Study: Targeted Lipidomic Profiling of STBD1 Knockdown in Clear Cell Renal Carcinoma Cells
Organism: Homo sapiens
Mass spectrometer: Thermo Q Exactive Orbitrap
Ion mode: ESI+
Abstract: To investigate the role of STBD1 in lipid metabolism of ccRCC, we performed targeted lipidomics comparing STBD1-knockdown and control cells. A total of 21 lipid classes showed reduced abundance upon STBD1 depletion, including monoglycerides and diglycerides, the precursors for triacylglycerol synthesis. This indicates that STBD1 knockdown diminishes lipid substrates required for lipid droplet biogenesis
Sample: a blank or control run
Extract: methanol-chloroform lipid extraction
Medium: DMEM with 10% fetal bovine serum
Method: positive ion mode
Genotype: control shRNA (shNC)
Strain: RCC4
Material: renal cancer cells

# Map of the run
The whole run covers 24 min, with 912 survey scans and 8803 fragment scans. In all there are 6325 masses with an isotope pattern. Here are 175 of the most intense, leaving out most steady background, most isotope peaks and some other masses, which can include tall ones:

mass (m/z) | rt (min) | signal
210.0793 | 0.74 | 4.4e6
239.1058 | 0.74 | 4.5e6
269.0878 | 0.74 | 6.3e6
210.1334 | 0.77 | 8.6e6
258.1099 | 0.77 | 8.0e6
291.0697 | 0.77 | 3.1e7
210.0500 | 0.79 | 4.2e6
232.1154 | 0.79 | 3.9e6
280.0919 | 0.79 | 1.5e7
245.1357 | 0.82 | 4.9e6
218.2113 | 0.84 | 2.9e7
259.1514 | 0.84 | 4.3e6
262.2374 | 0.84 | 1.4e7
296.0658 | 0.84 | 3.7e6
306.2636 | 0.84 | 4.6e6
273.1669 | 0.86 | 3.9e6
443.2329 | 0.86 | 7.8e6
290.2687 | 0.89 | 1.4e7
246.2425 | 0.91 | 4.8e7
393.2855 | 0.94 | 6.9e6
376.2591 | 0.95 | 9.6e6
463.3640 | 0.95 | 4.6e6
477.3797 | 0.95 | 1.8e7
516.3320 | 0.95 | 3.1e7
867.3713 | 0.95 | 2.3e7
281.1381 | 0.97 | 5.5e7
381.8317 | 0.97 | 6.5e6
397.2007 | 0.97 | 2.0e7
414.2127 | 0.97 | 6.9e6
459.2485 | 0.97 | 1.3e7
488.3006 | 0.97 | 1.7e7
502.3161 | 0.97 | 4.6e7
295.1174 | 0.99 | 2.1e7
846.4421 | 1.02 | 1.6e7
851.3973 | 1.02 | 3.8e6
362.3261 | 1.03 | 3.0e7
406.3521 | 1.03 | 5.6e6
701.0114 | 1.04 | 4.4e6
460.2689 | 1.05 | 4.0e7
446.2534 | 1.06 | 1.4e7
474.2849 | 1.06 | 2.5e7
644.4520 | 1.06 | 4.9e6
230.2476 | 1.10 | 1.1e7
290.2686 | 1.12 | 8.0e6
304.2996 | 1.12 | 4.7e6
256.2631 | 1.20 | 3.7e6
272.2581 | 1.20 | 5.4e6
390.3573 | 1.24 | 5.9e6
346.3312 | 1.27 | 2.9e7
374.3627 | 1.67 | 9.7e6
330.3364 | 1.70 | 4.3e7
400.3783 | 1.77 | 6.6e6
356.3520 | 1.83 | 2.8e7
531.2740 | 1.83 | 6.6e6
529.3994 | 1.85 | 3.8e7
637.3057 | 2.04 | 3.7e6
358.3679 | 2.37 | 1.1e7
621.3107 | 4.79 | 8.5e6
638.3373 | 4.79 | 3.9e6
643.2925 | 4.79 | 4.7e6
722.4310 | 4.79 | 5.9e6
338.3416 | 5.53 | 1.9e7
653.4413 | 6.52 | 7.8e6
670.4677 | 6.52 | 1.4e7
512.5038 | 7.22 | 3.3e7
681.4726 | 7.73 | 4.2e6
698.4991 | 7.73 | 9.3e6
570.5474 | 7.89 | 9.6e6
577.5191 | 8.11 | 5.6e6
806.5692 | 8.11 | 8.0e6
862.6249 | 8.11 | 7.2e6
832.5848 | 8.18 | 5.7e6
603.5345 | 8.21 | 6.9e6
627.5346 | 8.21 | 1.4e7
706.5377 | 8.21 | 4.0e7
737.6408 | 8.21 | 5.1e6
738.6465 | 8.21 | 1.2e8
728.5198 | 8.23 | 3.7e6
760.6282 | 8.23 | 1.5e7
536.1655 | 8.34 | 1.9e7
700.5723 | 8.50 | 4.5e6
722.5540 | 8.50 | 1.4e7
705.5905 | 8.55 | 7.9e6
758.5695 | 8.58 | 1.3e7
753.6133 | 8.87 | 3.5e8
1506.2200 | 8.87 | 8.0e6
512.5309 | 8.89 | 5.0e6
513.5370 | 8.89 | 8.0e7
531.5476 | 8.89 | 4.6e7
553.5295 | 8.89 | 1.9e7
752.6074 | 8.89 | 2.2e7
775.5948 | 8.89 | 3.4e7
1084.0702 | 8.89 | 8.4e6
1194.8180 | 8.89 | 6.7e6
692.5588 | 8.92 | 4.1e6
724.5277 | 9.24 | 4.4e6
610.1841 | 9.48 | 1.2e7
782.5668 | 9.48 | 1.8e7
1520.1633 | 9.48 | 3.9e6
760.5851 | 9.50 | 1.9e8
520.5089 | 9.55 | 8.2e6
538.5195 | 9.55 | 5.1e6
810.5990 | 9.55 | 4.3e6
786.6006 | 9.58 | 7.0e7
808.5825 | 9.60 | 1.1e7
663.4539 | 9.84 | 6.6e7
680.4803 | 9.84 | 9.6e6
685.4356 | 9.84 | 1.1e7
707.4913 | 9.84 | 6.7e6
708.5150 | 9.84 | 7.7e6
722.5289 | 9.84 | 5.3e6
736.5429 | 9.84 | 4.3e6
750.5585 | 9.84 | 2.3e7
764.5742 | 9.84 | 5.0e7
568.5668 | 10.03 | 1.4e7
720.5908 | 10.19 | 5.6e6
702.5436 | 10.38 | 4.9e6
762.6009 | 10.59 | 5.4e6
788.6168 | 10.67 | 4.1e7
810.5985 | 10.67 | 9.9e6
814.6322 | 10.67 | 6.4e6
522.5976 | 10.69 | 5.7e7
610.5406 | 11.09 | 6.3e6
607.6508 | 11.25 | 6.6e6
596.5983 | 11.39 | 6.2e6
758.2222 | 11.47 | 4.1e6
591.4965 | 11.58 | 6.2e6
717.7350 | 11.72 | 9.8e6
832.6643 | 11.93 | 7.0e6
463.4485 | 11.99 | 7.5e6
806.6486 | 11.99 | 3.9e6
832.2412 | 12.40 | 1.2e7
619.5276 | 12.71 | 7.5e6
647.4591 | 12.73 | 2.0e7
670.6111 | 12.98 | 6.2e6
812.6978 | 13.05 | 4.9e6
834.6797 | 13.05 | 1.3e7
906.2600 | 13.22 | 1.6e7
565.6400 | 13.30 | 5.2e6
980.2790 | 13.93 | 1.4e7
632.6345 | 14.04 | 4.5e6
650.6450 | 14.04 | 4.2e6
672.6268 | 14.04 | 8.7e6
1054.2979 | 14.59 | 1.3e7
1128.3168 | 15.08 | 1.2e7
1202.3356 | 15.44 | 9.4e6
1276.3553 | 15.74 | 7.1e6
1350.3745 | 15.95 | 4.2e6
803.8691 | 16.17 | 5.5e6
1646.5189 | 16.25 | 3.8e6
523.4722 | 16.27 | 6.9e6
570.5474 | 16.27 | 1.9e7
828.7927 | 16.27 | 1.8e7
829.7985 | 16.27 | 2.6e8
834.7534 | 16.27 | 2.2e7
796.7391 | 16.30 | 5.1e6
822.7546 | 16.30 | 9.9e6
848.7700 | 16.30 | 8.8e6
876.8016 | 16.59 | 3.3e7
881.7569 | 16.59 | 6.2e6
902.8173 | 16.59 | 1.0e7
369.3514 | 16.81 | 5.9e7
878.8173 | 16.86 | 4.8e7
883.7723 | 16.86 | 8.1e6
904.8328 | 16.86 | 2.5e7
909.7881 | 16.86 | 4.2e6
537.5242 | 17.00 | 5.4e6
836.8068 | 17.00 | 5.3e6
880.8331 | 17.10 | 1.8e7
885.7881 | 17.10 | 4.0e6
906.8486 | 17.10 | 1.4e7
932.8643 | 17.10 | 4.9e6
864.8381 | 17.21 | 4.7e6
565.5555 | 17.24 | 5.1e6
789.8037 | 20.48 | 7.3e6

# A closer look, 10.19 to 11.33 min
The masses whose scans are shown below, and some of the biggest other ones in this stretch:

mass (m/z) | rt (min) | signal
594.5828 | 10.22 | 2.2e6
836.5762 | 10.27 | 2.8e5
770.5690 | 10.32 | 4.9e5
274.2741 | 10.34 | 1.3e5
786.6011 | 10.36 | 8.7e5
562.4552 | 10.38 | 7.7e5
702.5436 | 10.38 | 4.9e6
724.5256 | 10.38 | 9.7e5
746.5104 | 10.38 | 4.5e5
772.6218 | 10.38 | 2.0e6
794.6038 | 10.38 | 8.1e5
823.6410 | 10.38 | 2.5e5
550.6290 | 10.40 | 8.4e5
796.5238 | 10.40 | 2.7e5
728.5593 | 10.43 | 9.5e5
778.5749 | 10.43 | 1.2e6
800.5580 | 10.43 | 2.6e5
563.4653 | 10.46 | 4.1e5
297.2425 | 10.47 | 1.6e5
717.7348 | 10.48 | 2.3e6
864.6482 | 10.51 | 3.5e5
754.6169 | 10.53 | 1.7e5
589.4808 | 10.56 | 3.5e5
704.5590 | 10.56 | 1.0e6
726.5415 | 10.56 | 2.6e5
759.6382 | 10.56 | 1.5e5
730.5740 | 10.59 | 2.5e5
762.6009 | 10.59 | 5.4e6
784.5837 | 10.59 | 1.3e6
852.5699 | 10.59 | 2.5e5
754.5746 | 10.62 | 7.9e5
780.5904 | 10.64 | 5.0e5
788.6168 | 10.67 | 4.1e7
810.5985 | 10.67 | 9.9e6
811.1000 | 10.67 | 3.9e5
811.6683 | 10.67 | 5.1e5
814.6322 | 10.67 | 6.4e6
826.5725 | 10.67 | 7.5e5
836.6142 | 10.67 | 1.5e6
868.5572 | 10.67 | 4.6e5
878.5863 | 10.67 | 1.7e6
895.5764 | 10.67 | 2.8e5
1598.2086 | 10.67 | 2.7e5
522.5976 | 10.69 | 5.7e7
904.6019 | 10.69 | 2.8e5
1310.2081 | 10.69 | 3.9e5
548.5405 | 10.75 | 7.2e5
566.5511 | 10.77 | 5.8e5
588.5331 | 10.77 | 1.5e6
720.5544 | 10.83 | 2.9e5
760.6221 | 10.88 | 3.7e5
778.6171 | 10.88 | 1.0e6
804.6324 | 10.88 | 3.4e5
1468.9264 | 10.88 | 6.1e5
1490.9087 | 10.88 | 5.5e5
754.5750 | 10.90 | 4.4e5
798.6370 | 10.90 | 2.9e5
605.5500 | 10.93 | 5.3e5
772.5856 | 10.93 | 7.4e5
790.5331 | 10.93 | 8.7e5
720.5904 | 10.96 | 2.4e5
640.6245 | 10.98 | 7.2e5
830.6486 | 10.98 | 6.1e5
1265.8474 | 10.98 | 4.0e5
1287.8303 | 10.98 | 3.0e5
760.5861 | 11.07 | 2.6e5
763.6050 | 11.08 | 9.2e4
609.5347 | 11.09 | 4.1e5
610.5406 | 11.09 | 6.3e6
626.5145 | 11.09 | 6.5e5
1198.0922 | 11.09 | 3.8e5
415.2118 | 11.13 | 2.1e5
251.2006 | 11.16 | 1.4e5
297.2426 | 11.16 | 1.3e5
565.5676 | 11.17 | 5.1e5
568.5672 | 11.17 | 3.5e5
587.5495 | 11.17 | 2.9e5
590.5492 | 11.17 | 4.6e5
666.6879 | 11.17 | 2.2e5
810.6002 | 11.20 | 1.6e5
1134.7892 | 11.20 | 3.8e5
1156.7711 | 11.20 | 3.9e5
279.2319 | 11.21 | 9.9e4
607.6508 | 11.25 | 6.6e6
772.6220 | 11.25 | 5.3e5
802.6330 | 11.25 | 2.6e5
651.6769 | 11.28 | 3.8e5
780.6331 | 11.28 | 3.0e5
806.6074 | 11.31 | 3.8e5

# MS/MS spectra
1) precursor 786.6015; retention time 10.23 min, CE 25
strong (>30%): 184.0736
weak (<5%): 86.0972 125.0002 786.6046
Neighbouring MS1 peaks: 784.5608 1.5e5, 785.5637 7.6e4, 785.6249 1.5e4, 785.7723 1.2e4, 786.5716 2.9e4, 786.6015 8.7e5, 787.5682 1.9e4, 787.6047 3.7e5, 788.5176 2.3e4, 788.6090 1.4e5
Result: Composition C44H85NO8P+; not identified further. Likely class: Glycerophospholipids.

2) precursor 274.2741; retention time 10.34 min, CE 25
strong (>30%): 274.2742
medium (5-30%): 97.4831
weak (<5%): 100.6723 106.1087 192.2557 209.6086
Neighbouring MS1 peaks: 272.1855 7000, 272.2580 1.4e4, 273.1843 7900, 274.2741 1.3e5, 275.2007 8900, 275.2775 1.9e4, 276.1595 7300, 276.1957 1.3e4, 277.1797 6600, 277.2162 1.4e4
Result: Composition C16H36NO2+; not identified further. A better scan would help confirm this.

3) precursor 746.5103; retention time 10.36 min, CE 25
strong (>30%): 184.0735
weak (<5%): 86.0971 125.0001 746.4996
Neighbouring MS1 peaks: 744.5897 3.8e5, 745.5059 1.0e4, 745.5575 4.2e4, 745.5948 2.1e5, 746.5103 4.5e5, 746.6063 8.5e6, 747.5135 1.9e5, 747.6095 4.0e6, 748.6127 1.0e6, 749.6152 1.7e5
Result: Ion formula probably C43H73NO7P+. The spectrum may be mixed.

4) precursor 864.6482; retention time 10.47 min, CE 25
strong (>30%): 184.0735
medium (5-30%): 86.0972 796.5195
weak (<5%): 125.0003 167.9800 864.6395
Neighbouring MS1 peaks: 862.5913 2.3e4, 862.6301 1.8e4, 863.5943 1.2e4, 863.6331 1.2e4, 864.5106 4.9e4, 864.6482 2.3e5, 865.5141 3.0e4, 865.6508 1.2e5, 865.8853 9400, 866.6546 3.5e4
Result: [M+H]+ of PC 42:5, C50H90NO8P (rule-based lipid annotation).

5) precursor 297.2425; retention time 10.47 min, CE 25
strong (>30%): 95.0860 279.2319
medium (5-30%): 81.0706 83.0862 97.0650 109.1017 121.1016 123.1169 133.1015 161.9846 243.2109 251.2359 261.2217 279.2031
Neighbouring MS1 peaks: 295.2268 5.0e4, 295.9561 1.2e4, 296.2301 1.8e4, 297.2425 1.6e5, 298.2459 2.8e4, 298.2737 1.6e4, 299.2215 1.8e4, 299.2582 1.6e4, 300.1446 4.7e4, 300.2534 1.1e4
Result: Mass differences fit 2 H2O to 261.2217, 3 H2O to 243.2109. Composition C18H33O3+; not identified further.

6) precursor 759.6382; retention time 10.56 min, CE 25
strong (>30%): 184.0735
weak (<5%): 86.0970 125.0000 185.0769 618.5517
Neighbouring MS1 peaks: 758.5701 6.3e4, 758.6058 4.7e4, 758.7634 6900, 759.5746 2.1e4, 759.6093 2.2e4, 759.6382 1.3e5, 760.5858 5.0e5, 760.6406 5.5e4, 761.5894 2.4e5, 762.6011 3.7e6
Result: Level 3: SM 38:1;O2 | C43H87N2O6P | [M+H]+.

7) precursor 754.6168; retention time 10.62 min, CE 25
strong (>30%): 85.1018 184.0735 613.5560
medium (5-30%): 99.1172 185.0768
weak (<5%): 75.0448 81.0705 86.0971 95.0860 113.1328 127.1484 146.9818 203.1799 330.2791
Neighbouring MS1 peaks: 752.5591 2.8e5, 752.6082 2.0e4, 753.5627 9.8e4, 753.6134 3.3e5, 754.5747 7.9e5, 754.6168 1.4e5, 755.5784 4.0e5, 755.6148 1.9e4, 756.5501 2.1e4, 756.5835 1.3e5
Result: By mass alone: 99.1172 C7H15+, 85.1018 C6H13+. The spectrum may be mixed.

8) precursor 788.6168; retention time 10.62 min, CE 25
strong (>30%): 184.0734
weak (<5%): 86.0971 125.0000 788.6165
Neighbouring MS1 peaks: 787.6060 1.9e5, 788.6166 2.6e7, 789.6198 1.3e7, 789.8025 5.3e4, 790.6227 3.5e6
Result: Ion C44H87NO8P+, likely [M+H]+ of C44H86NO8P; structure open. Likely class: Glycerophospholipids.

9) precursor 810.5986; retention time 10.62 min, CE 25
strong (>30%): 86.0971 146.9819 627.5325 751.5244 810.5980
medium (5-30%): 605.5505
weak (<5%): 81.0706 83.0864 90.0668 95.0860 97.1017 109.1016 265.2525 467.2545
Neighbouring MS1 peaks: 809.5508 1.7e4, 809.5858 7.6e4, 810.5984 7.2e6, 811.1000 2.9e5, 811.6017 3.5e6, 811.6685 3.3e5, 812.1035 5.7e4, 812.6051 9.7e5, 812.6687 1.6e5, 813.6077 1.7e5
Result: Elutes with scan 8, and together they fit one molecule, C44H86NO8P, as [M+H]+ there and [M+Na]+ here. Lipid PC 36:1 (C44H86NO8P, [M+Na]+); chains and positions are not fixed. This ion alone may not settle the call.

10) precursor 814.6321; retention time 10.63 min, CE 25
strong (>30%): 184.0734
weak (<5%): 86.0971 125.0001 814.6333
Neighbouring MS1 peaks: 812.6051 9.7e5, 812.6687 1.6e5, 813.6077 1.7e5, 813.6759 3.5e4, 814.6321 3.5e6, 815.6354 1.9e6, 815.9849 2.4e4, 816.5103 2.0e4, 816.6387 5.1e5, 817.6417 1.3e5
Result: Fragments: 184.0734 C5H15NO4P+, 86.0971 C5H12N+. Ion C46H89NO8P+, likely [M+H]+ of C46H88NO8P; structure open.

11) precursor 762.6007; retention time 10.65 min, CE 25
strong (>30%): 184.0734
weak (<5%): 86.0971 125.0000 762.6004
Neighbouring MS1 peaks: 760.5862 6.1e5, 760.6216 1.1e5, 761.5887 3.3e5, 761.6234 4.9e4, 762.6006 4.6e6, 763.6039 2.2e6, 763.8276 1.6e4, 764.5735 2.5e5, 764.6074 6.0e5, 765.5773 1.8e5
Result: Lipid PC 34:0 (C42H84NO8P, [M+H]+); chains and positions are not fixed.

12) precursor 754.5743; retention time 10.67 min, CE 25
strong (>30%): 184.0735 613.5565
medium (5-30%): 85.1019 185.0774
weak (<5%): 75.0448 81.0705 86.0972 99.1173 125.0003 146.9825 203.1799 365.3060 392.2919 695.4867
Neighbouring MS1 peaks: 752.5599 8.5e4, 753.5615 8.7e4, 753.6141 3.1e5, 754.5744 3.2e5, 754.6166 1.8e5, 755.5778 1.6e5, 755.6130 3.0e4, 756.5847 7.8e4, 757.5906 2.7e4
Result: Peaks explained: 613.5565 C41H73O3+, 184.0735 C5H15NO4P+, 86.0972 C5H12N+, 85.1019 C6H13+. Composition C43H81NO7P+; not identified further. Likely class: Glycerophospholipids.

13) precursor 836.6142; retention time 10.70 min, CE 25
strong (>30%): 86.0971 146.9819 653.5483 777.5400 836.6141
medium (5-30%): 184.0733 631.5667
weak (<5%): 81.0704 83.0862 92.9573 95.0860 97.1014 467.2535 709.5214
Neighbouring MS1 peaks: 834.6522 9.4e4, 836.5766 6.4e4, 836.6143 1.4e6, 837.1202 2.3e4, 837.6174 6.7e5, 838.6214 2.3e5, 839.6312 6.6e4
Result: Comes out with scan 10, and together they fit one molecule, C46H88NO8P, as [M+H]+ there and [M+Na]+ here. The ion is then C46H88NNaO8P+.

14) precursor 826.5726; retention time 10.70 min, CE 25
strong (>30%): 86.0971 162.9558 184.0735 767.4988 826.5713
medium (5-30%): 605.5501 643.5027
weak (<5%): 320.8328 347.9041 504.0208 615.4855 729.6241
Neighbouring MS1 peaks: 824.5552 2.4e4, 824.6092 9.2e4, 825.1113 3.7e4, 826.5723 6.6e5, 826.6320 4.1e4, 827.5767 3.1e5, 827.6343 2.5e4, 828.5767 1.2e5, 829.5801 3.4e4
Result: Comes out with scan 9, and together they fit one molecule, C44H86NO8P, as [M+Na]+ there and [M+K]+ here. Lipid PC 36:1 (C44H86NO8P, [M+K]+); chains and positions are not fixed. This ion alone may not settle the call.

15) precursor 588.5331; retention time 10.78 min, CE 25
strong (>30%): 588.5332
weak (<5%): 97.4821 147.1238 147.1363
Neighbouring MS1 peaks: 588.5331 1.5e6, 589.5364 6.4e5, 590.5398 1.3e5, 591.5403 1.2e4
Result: Composition C36H71NNaO3+; not identified further. This ion alone may not settle the call.

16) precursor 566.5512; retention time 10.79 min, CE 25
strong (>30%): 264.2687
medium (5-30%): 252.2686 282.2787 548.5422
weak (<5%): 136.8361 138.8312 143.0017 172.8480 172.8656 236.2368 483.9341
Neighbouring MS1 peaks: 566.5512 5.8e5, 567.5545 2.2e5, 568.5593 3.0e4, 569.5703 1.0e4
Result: Cer 18:1;O2/18:0, C36H71NO3, [M+H]+; ceramide by its class-specific fragments. Double-bond positions are not determined.

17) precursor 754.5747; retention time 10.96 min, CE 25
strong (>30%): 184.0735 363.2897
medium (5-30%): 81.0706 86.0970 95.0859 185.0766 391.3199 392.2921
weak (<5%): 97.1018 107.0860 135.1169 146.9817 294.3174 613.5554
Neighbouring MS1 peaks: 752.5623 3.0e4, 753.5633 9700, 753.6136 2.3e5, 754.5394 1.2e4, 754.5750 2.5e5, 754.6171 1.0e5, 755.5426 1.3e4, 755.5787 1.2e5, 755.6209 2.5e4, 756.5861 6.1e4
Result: Composition C43H81NO7P+; not identified further.

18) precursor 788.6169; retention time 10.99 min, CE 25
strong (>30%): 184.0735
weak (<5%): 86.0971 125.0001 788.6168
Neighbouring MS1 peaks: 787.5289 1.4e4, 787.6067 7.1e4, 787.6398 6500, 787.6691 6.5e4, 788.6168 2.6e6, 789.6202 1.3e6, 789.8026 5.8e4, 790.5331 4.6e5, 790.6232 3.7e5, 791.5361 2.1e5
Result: This mass peaks at the same time as that of scan 9, and together they fit one molecule, C44H86NO8P, as [M+Na]+ there and [M+H]+ here. The ion is then C44H87NO8P+.

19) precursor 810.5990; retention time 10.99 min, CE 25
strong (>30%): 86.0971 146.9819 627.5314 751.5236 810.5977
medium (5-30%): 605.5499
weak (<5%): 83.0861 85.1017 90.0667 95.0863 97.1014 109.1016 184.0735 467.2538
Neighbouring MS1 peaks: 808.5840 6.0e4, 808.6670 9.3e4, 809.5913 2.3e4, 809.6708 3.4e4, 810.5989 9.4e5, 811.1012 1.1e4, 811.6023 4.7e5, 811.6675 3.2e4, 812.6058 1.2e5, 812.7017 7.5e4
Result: This mass peaks at the same time as that of scan 8, and together they fit one molecule, C44H86NO8P, as [M+H]+ there and [M+Na]+ here. Lipid PC 36:1 (C44H86NO8P, [M+Na]+); chains and positions are not fixed. This ion alone may not settle the call.

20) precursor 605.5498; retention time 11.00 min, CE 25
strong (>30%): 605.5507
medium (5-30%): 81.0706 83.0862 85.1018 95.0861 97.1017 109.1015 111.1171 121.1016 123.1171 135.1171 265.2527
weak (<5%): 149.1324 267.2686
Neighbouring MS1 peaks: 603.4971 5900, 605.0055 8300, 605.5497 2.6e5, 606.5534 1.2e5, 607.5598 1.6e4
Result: Composition C39H73O4+; not identified further.

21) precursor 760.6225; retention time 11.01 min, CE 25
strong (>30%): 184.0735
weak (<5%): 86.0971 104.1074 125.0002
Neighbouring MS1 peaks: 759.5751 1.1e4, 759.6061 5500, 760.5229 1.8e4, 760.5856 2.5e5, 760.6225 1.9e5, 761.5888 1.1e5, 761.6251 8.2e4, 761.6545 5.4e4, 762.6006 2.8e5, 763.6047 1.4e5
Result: Fragment formulas: 184.0735 C5H15NO4P+, 86.0971 C5H12N+. Lipid PC O-35:1 (C43H86NO7P, [M+H]+); chains and positions are not fixed.

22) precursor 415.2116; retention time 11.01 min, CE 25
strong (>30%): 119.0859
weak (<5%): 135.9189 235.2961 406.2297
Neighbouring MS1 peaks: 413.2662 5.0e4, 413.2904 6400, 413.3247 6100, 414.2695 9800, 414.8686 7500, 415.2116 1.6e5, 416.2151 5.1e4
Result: Composition C24H31O6+; not identified further.

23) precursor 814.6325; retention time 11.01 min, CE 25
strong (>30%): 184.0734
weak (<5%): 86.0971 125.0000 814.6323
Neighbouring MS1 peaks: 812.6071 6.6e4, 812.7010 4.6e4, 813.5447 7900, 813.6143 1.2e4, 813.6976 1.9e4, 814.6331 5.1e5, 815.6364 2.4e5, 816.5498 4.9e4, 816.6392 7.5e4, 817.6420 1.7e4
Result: Ion C46H89NO8P+, likely [M+H]+ of C46H88NO8P; structure open.

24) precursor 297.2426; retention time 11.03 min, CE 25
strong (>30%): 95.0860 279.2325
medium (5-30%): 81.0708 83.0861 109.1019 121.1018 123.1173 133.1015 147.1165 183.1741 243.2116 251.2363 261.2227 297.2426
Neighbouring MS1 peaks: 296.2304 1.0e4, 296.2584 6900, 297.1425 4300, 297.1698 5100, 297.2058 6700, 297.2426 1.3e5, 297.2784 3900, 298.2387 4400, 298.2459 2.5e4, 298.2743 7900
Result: Assigned ions: 279.2325 C18H31O2+, 261.2227 C18H29O+, 95.0860 C7H11+, 81.0708 C6H9+. Composition C18H33O3+; not identified further.

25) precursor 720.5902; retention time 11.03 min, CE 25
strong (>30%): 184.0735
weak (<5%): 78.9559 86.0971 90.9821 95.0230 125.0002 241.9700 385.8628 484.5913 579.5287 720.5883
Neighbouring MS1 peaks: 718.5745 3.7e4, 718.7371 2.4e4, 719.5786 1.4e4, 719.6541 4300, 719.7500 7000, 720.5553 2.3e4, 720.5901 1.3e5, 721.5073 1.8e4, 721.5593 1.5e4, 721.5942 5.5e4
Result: [M+H]+ of PC O-32:0, C40H82NO7P (rule-based lipid annotation).

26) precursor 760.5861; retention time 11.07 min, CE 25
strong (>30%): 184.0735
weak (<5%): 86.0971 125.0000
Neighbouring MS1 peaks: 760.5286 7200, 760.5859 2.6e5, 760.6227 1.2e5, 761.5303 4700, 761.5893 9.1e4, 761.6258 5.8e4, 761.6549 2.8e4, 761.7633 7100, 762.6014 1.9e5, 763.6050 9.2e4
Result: Ion C42H83NO8P+, likely [M+H]+ of C42H82NO8P; structure open.

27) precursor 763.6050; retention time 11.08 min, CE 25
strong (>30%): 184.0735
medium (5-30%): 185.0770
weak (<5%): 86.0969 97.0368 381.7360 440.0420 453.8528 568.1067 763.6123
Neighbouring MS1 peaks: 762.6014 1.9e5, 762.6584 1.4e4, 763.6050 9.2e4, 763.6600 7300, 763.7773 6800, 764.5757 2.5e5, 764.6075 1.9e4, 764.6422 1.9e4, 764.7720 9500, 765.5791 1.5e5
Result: Probably PC 34:0, C42H84NO8P, as [M+H]+. The selected precursor is its M+1 isotope peak.

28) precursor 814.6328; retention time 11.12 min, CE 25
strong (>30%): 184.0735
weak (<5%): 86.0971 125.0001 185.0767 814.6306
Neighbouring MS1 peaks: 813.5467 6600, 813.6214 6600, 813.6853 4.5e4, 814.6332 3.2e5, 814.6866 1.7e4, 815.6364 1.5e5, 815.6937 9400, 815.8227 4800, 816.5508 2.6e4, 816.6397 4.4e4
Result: Assigned product ions: 184.0735 C5H15NO4P+, 86.0971 C5H12N+. Ion C46H89NO8P+, likely [M+H]+ of C46H88NO8P; structure open.

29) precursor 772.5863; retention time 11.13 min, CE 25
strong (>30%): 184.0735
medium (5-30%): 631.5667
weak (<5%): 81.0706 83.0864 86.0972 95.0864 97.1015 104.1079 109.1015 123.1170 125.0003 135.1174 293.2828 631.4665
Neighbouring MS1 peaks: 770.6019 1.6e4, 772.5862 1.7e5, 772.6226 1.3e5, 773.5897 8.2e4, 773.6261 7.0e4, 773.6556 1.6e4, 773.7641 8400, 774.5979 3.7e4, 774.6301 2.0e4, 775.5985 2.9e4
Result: Composition C43H83NO8P+; not identified further.

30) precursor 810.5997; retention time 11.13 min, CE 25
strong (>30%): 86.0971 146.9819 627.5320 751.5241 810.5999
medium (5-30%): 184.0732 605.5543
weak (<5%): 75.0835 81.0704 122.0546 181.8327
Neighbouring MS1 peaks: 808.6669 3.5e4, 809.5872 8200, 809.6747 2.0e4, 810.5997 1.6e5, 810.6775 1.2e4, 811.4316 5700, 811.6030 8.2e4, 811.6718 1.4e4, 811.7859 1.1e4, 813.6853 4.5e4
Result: Lipid PC 36:1 (C44H86NO8P, [M+Na]+); chains and positions are not fixed. This ion alone may not settle the call.

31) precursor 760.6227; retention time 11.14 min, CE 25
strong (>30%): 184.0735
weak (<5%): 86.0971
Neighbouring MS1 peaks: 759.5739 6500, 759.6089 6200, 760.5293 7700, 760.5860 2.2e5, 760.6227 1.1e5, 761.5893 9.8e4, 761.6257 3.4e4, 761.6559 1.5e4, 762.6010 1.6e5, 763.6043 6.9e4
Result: Lipid PC O-35:1 (C43H86NO7P, [M+H]+); chains and positions are not fixed.

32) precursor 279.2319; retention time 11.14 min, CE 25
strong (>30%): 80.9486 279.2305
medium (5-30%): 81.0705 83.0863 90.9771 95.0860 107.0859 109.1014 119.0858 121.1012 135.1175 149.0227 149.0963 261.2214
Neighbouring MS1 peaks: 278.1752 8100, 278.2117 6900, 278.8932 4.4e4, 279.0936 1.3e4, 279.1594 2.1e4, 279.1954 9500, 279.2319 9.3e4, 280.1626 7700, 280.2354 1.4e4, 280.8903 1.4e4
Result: Mass differences fit H2O to 261.2214. Composition C18H31O2+; not identified further.

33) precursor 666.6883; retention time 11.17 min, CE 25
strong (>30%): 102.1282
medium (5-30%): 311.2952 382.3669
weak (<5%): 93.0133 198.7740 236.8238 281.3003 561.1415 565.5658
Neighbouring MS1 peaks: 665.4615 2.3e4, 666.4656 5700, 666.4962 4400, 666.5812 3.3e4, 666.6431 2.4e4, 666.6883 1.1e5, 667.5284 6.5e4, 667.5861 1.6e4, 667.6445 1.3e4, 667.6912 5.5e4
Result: By mass alone: 102.1282 C6H16N+. Ranked ion formulas (unconfirmed): C42H88N3O2+, score 0.29.

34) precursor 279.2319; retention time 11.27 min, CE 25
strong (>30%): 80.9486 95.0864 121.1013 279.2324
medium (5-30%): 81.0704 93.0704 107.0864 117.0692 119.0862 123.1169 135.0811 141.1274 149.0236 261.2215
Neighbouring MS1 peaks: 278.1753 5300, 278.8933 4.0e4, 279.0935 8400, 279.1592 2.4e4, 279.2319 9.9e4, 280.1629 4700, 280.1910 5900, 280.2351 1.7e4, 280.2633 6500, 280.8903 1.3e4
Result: Mass differences fit H2O to 261.2215. Fragment formulas: 121.1013 C9H13+, 95.0864 C7H11+, 93.0704 C7H9+, 81.0704 C6H9+. Composition C18H31O2+; not identified further.

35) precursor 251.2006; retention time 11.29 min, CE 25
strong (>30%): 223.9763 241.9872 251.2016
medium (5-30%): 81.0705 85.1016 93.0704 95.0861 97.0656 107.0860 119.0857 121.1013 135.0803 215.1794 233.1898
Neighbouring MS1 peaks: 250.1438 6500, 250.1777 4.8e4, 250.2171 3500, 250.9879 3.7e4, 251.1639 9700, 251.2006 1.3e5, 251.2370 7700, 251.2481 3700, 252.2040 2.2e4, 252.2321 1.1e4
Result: Mass differences fit 2 H2O to 215.1794. Peaks explained: 107.0860 C8H11+, 95.0861 C7H11+. Composition C16H27O2+; not identified further.

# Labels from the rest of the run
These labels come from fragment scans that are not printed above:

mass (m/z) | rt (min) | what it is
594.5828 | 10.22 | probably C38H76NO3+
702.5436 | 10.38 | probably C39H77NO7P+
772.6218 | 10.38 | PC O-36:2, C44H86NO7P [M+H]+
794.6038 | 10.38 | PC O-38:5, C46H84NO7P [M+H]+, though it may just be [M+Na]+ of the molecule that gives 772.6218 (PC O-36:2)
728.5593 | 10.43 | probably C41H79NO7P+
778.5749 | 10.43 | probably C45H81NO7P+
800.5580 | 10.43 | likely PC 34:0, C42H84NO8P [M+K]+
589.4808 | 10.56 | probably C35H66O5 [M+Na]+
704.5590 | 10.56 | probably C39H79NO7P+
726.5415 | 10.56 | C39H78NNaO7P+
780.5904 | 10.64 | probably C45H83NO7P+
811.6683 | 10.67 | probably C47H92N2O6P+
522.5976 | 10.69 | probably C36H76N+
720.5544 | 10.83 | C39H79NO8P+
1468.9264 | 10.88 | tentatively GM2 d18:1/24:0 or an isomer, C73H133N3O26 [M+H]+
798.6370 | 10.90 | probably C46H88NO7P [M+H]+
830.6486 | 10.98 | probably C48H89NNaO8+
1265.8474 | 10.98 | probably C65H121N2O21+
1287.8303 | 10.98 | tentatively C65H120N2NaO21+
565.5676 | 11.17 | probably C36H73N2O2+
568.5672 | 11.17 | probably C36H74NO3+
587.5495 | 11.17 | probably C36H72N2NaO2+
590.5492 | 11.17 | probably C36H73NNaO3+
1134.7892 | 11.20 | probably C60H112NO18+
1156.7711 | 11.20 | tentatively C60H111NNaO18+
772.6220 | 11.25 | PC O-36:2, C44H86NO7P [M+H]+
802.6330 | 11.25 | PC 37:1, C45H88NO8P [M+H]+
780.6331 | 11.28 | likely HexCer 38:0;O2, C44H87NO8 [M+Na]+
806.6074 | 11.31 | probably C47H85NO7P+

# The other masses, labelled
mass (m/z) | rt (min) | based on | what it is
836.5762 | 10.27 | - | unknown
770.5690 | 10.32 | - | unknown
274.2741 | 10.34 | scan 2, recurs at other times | probably C16H36NO2+ (perhaps background, or a peak's tail)
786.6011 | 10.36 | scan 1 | C44H85NO8P+
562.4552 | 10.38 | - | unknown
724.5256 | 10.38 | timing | probably [M+Na]+ of the molecule that gives 702.5436 (C39H76NO7P)
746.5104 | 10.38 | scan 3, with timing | tentatively C43H73NO7P+ (the spectrum may be mixed), though it may just be [M+2Na-H]+ of the molecule that gives 702.5436 (C39H76NO7P)
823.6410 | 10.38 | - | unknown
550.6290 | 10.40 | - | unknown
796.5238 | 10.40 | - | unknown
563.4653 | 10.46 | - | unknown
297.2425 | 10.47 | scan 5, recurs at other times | C18H33O3+ (perhaps background, or a peak's tail)
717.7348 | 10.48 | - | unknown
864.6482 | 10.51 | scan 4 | PC 42:5, C50H90NO8P [M+H]+
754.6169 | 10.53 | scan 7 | unknown
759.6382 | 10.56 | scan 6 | SM 38:1;O2, C43H87N2O6P [M+H]+
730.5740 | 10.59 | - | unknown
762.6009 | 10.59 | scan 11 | PC 34:0, C42H84NO8P [M+H]+
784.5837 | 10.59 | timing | probably [M+Na]+ of the molecule that gives 762.6009 (PC 34:0)
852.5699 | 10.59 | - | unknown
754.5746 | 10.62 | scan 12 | C43H81NO7P+
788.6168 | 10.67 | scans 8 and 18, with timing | probably [M+H]+ of the molecule that gives 810.5985 (likely PC 36:1)
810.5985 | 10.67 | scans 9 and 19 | likely PC 36:1, C44H86NO8P [M+Na]+
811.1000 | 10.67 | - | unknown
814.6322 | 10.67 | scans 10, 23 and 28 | probably C46H88NO8P [M+H]+
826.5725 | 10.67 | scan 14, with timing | probably [M+K]+ of the molecule that gives 810.5985 (likely PC 36:1)
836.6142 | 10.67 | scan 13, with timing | probably [M+Na]+ of the molecule that gives 814.6322 (C46H88NO8P)
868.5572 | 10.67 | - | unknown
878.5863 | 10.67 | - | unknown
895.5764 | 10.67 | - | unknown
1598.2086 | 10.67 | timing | probably [2M+Na]+ of the molecule that gives 810.5985 (likely PC 36:1)
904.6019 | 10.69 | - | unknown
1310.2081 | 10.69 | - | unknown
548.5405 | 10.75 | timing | probably [M+H-H2O]+ of the molecule that gives 566.5511 (Cer 18:1;O2/18:0)
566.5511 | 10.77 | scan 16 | Cer 18:1;O2/18:0, C36H71NO3 [M+H]+
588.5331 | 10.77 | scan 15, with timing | probably [M+Na]+ of the molecule that gives 566.5511 (Cer 18:1;O2/18:0)
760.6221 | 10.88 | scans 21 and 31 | PC O-35:1, C43H86NO7P [M+H]+
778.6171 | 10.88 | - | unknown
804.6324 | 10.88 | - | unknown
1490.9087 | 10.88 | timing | probably [M+Na]+ of the molecule that gives 1468.9264 (tentatively GM2 d18:1/24:0 or an isomer)
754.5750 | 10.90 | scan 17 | C43H81NO7P+
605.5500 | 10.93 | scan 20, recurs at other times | C39H73O4+ (perhaps background, or a peak's tail)
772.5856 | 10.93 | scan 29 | C43H83NO8P+
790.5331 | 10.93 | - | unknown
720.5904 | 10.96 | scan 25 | PC O-32:0, C40H82NO7P [M+H]+
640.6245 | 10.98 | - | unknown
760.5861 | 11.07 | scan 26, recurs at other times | probably C42H82NO8P [M+H]+ (perhaps background, or a peak's tail)
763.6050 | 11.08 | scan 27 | perhaps an isotope peak of C42H85NO8P+
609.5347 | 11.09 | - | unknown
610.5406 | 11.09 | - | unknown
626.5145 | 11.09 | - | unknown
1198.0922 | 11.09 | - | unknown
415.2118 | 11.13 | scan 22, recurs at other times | C24H31O6+ (perhaps background, or a peak's tail)
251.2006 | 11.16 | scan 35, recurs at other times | probably C16H27O2+ (perhaps background, or a peak's tail)
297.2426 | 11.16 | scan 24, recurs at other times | C18H33O3+ (perhaps background, or a peak's tail)
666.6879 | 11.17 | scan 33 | unknown
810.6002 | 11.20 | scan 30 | likely PC 36:1, C44H86NO8P [M+Na]+
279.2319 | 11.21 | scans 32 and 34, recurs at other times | probably C18H31O2+ (perhaps background, or a peak's tail)
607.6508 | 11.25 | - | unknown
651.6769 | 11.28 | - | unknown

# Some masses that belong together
- At 10.38 min, 2 masses probably come from one molecule, C39H76NO7P: 702.5436 [M+H]+ and 724.5256 [M+Na]+.
- At 10.59 min, 2 masses probably come from one molecule, PC 34:0 (C42H84NO8P): 762.6009 [M+H]+ and 784.5837 [M+Na]+.
- At 10.67 min, 4 masses probably come from one molecule, likely PC 36:1 (C44H86NO8P): 810.5985 [M+Na]+, 788.6168 [M+H]+, 826.5725 [M+K]+ and 1598.2086 [2M+Na]+.
- At 10.67 min, 2 masses probably come from one molecule, C46H88NO8P: 814.6322 [M+H]+ and 836.6142 [M+Na]+.
- At 10.77 min, 3 masses probably come from one molecule, Cer 18:1;O2/18:0 (C36H71NO3): 566.5511 [M+H]+, 588.5331 [M+Na]+ and 548.5405 [M+H-H2O]+.
- At 10.88 min, 2 masses probably come from one molecule, tentatively GM2 d18:1/24:0 or an isomer (C73H133N3O26): 1468.9264 [M+H]+ and 1490.9087 [M+Na]+.